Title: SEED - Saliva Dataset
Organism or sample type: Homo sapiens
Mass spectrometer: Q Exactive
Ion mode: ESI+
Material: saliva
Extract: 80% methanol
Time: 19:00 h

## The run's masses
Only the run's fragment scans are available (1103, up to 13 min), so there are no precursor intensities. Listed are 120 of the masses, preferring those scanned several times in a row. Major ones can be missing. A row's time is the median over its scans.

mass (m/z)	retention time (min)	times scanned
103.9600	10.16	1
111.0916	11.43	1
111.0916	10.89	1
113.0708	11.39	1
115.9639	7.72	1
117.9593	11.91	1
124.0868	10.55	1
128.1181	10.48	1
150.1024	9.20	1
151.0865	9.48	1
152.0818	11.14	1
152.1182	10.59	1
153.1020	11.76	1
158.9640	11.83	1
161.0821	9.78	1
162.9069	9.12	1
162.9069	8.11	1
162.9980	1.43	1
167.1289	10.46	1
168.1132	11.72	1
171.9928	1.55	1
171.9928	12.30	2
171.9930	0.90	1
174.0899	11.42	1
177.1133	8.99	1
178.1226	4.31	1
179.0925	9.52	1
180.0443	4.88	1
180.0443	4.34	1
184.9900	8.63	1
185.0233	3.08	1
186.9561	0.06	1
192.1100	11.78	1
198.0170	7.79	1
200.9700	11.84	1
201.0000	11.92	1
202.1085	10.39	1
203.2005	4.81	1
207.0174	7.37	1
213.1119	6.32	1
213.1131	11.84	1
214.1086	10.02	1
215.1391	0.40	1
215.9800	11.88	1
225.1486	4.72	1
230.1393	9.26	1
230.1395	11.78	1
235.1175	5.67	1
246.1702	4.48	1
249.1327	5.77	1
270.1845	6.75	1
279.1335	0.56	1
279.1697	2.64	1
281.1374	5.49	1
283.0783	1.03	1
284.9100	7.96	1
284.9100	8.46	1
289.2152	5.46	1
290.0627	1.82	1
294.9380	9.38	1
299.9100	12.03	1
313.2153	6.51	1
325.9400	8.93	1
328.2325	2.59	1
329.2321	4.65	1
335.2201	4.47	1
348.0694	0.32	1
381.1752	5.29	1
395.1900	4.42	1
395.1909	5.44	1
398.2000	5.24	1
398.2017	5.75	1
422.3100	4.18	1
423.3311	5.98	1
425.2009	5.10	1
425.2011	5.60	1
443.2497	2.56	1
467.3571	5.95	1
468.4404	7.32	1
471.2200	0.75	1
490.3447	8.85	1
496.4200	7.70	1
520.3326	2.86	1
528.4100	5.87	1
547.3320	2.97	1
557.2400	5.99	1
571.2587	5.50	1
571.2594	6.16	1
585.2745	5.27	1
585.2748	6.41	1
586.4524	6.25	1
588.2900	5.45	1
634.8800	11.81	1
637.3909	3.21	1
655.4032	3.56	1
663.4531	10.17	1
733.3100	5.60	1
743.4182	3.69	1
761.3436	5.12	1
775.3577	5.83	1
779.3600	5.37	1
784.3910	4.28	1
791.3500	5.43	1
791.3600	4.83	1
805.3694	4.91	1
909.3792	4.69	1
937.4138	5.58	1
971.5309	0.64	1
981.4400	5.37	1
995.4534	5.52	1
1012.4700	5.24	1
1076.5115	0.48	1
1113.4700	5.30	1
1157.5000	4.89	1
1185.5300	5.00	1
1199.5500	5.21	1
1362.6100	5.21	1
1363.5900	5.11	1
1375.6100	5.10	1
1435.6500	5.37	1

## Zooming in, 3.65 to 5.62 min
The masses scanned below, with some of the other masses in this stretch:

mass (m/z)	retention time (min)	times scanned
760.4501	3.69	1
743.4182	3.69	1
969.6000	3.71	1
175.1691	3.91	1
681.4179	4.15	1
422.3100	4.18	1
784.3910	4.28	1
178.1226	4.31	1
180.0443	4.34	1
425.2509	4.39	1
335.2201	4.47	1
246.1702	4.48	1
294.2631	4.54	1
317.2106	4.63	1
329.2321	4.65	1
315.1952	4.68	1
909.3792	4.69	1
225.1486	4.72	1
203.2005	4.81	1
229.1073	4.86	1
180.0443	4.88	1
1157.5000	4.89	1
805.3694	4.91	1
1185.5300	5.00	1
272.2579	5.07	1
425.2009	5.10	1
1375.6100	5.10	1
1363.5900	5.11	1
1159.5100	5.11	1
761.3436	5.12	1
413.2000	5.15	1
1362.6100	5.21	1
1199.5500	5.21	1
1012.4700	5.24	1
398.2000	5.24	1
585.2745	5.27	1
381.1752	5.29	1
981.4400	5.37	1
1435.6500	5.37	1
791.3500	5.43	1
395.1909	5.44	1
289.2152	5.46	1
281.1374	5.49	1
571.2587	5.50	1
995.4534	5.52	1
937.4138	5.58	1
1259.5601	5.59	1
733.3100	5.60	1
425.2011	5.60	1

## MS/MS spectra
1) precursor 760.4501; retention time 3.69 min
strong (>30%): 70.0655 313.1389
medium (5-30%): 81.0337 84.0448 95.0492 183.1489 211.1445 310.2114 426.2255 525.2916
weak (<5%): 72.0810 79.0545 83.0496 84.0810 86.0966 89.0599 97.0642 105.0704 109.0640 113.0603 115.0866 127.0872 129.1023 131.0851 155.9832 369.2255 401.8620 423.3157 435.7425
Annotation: By mass alone: 84.0448 C4H6NO+, 70.0655 C4H8N+. No formula scored well. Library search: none.

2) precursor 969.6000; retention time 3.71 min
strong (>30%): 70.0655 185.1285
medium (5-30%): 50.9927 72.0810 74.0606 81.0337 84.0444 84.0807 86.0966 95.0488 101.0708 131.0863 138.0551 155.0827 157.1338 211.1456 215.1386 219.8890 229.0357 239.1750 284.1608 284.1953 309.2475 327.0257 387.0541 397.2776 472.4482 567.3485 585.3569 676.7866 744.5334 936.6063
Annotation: By mass alone: 131.0863 C10H11+, 101.0708 C4H9N2O+, 86.0966 C5H12N+, 84.0807 C5H10N+, 84.0444 C4H6NO+, 74.0606 C3H8NO+, 72.0810 C4H10N+, 70.0655 C4H8N+. No formula scored well. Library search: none.

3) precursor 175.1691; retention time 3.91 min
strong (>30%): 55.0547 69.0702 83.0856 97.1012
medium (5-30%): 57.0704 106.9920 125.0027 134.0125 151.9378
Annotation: Ion C10H23O2+, likely [M+H]+ of C10H22O2; structure open. Confidence 0.98. Class: Fatty Acyls.
Assigned peaks:
- 55.0547 C4H7+
- 57.0704 C4H9+
- 69.0702 C5H9+
- 83.0856 C6H11+
- 97.1012 C7H13+
Candidates for C10H22O2 [M+H]+, with the chance of each:
- 1,10-Decanediol, OCCCCCCCCCCO, p=0.07
- 3,7-dimethyloctane-1,7-diol, CC(CCO)CCCC(C)(C)O, p=0.04
- not listed, p=0.89

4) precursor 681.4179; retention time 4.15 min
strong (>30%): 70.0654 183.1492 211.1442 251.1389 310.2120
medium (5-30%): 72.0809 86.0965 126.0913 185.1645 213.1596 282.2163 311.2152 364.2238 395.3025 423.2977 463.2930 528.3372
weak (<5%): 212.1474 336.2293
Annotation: Ion C33H57N6O9+, likely [M+H]+ of C33H56N6O9; structure open. Confidence 0.94. Class: Carboxylic acids and derivatives.
Assigned peaks:
- 70.0654 C4H8N+
- 72.0809 C4H10N+
- 86.0965 C5H12N+
- 126.0913 C7H12NO+
- 183.1492 C10H19N2O+
- 185.1645 C10H21N2O+
- 211.1442 C11H19N2O2+
- 213.1596 C11H21N2O2+
- 251.1389 C13H19N2O3+
- 310.2120 C16H28N3O3+
- 364.2238 C19H30N3O4+
- 528.3372 C25H46N5O7+

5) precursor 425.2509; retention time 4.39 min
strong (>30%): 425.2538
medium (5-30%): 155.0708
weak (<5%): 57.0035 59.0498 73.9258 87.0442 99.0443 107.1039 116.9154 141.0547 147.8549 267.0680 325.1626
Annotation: By mass alone: 155.0708 C8H11O3+, 87.0442 C4H7O2+, 59.0498 C3H7O+. No formula scored well. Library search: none.

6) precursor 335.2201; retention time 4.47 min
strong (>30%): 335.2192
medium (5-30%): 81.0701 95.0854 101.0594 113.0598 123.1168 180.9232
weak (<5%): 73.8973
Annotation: Ion formula C18H32NaO4+; adduct and structure open. This ion alone may not settle the call. Confidence 0.93.
Assigned peaks:
- 81.0701 C6H9+
- 95.0854 C7H11+
- 101.0594 C5H9O2+
- 113.0598 C6H9O2+
- 123.1168 C9H15+
- 335.2192 C18H32NaO4+ precursor

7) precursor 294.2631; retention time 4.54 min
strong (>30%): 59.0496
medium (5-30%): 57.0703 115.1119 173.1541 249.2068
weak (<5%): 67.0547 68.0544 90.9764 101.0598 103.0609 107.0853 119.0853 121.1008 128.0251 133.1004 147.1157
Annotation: Best ion formula, uncertain: C15H36NO4+. Confidence 0.60.
Assigned peaks:
- 57.0703 C4H9+
- 59.0496 C3H7O+
- 115.1119 C7H15O+
- 119.0853 C9H11+
- 133.1004 C10H13+
- 249.2068 C13H29O4+
Candidates for C15H32O4 [M+NH4]+, with the chance of each:
- 1-[2-[2-(2-ethoxypropoxy)propoxy]propoxy]butane, CCCCOCC(C)OCC(C)OCC(C)OCC, p=0.17
- CCCCOC(C)COC(C)COC(C)COCC, p=0.04
- not listed, p=0.79

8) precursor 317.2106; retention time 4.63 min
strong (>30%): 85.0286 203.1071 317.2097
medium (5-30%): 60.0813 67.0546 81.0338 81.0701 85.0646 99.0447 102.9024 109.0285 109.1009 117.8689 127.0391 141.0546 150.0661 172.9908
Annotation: Ion C20H29O3+, likely [M+H]+ of C20H28O3; structure open. Confidence 0.70.
Assigned peaks:
- 67.0546 C5H7+
- 81.0338 C5H5O+
- 81.0701 C6H9+
- 85.0286 C4H5O2+
- 85.0646 C5H9O+
- 99.0447 C5H7O2+
- 109.0285 C6H5O2+
- 109.1009 C8H13+
- 127.0391 C6H7O3+
- 141.0546 C7H9O3+
- 203.1071 C13H15O2+
- 317.2097 C20H29O3+ precursor

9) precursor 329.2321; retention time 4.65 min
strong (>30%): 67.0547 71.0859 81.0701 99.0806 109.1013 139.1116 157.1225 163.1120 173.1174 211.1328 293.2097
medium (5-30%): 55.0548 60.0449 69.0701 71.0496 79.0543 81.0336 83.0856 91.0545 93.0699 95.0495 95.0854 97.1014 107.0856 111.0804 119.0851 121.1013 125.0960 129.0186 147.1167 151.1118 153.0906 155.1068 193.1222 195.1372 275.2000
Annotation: Ion C18H33O5+, likely [M+H]+ of C18H32O5; structure open. Confidence 0.81.
Assigned peaks:
- 55.0548 C4H7+
- 67.0547 C5H7+
- 69.0701 C5H9+
- 71.0496 C4H7O+
- 71.0859 C5H11+
- 79.0543 C6H7+
- 81.0336 C5H5O+
- 81.0701 C6H9+
- 83.0856 C6H11+
- 91.0545 C7H7+
- 93.0699 C7H9+
- 95.0495 C6H7O+
- 95.0854 C7H11+
- 97.1014 C7H13+
- 99.0806 C6H11O+
- 107.0856 C8H11+
- 109.1013 C8H13+
- 111.0804 C7H11O+
- 119.0851 C9H11+
- 121.1013 C9H13+
- 125.0960 C8H13O+
- 129.0186 C5H5O4+
- 139.1116 C9H15O+
- 147.1167 C11H15+
- 151.1118 C10H15O+
- 153.0906 C9H13O2+
- 155.1068 C9H15O2+
- 157.1225 C9H17O2+
- 163.1120 C11H15O+
- 173.1174 C9H17O3+
- 195.1372 C12H19O2+
- 211.1328 C12H19O3+
- 275.2000 C18H27O2+
- 293.2097 C18H29O3+

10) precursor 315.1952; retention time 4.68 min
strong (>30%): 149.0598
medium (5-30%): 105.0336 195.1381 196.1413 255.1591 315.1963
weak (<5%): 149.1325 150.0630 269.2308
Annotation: Best ion formula, uncertain: C18H28NaO3+. This ion alone may not settle the call. Confidence 0.69.
Assigned peaks:
- 105.0336 C7H5O+
- 149.0598 C9H9O2+
- 195.1381 C12H19O2+
- 315.1963 C18H28NaO3+ precursor

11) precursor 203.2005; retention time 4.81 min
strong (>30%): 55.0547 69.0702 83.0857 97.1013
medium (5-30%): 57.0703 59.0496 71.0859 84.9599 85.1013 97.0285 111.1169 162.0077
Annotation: Ion C12H27O2+, likely [M+H]+ of C12H26O2; structure open. Confidence 0.98.
Assigned peaks:
- 55.0547 C4H7+
- 57.0703 C4H9+
- 59.0496 C3H7O+
- 69.0702 C5H9+
- 71.0859 C5H11+
- 83.0857 C6H11+
- 85.1013 C6H13+
- 97.1013 C7H13+
- 111.1169 C8H15+

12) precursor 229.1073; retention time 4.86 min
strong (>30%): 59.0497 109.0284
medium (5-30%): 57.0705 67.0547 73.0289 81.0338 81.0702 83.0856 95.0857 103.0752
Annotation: Likely 5-[2-(2-methoxyethoxy)ethoxymethyl]furan-2-carbaldehyde, COCCOCCOCc1ccc(C=O)o1 (C11H16O5, [M+H]+). Confidence 0.74.
Assigned peaks:
- 57.0705 C4H9+
- 59.0497 C3H7O+
- 67.0547 C5H7+
- 73.0289 C3H5O2+
- 81.0338 C5H5O+
- 81.0702 C6H9+
- 83.0856 C6H11+
- 95.0857 C7H11+
- 103.0752 C5H11O2+
- 109.0284 C6H5O2+
Candidates for C11H16O5 [M+H]+, with the chance of each:
- 5-[2-(2-methoxyethoxy)ethoxymethyl]furan-2-carbaldehyde, COCCOCCOCc1ccc(C=O)o1, p=0.74
- not listed, p=0.26

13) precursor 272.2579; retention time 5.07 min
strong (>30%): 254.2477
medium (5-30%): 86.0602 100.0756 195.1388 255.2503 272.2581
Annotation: Ion C16H34NO2+, likely [M+H]+ of C16H33NO2; structure open. Confidence 0.80.
Assigned peaks:
- 86.0602 C4H8NO+
- 100.0756 C5H10NO+
- 254.2477 C16H32NO+
- 272.2581 C16H34NO2+ precursor
Candidates for C16H33NO2 [M+H]+, with the chance of each:
- CCCCCCCCCCCCN1CCOC(O)C1 (in silico), p=0.11
- not listed, p=0.89

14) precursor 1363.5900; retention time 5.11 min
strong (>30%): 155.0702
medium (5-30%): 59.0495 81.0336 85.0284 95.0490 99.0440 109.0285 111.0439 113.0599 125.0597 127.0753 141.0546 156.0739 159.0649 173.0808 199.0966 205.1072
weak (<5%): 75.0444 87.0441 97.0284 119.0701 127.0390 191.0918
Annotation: By mass alone: 85.0284 C4H5O2+, 59.0495 C3H7O+. No formula scored well. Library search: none.

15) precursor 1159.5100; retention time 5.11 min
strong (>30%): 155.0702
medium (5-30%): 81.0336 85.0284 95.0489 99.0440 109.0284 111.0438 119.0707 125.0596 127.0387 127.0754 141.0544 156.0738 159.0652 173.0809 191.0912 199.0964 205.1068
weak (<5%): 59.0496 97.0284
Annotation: By mass alone: 119.0707 C5H11O3+, 85.0284 C4H5O2+. No formula scored well. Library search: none.

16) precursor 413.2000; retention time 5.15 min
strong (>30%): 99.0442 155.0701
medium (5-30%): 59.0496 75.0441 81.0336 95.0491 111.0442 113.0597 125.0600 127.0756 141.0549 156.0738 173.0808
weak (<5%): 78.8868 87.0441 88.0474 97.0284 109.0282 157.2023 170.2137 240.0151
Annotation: By mass alone: 75.0441 C3H7O2+, 59.0496 C3H7O+. Candidate ion formulas, none certain: C17H33O11+ 0.29. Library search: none.

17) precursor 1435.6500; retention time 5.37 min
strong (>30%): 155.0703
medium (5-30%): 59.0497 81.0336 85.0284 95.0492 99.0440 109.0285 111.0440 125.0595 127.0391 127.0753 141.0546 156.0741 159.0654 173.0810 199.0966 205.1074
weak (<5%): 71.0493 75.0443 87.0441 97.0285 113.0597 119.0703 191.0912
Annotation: By mass alone: 85.0284 C4H5O2+, 59.0497 C3H7O+. No formula scored well. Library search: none.

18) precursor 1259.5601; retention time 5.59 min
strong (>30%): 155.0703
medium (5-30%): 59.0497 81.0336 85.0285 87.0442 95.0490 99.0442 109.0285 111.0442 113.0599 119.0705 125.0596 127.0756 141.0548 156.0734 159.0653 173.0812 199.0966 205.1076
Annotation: By mass alone: 119.0705 C5H11O3+, 87.0442 C4H7O2+, 85.0285 C4H5O2+, 59.0497 C3H7O+. No formula scored well. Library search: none.

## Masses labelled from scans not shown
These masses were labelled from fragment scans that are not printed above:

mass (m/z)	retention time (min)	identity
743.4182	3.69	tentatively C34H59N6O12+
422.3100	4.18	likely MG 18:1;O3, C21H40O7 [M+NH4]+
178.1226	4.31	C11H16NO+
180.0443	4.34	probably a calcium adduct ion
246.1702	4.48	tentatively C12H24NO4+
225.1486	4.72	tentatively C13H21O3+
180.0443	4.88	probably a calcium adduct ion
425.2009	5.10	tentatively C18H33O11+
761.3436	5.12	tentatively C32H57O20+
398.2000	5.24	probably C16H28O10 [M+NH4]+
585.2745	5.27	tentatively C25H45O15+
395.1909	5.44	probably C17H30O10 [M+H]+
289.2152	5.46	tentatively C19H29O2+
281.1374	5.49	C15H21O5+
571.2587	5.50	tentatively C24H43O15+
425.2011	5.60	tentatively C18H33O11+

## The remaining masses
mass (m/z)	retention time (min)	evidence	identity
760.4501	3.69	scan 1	unknown
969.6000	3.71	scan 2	unknown
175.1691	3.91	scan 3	probably C10H22O2 [M+H]+
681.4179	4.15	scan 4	probably C33H56N6O9 [M+H]+
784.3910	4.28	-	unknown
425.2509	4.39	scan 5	unknown
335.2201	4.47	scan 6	probably C18H32NaO4+
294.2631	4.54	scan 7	tentatively C15H36NO4+
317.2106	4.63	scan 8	probably C20H28O3 [M+H]+
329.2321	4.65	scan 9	probably C18H32O5 [M+H]+
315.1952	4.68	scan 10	tentatively C18H28NaO3+
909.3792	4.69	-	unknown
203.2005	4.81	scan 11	probably C12H26O2 [M+H]+
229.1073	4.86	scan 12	likely 5-[2-(2-methoxyethoxy)ethoxymethyl]furan-2-carbaldehyde, C11H16O5 [M+H]+
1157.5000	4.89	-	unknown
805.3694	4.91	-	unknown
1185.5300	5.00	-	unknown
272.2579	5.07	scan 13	probably C16H33NO2 [M+H]+
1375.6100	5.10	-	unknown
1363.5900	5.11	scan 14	unknown
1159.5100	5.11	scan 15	unknown
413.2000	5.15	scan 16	unknown
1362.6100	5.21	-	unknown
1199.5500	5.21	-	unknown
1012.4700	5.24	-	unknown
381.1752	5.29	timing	probably [M+H]+ of the molecule that gives 398.2000 (C16H28O10)
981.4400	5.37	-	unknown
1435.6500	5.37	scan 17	unknown
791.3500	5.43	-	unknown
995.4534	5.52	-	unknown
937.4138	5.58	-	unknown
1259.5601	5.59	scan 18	unknown
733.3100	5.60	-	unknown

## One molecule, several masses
- At 5.24 min, 2 masses probably come from one molecule, C16H28O10: 398.2000 [M+NH4]+ and 381.1752 [M+H]+.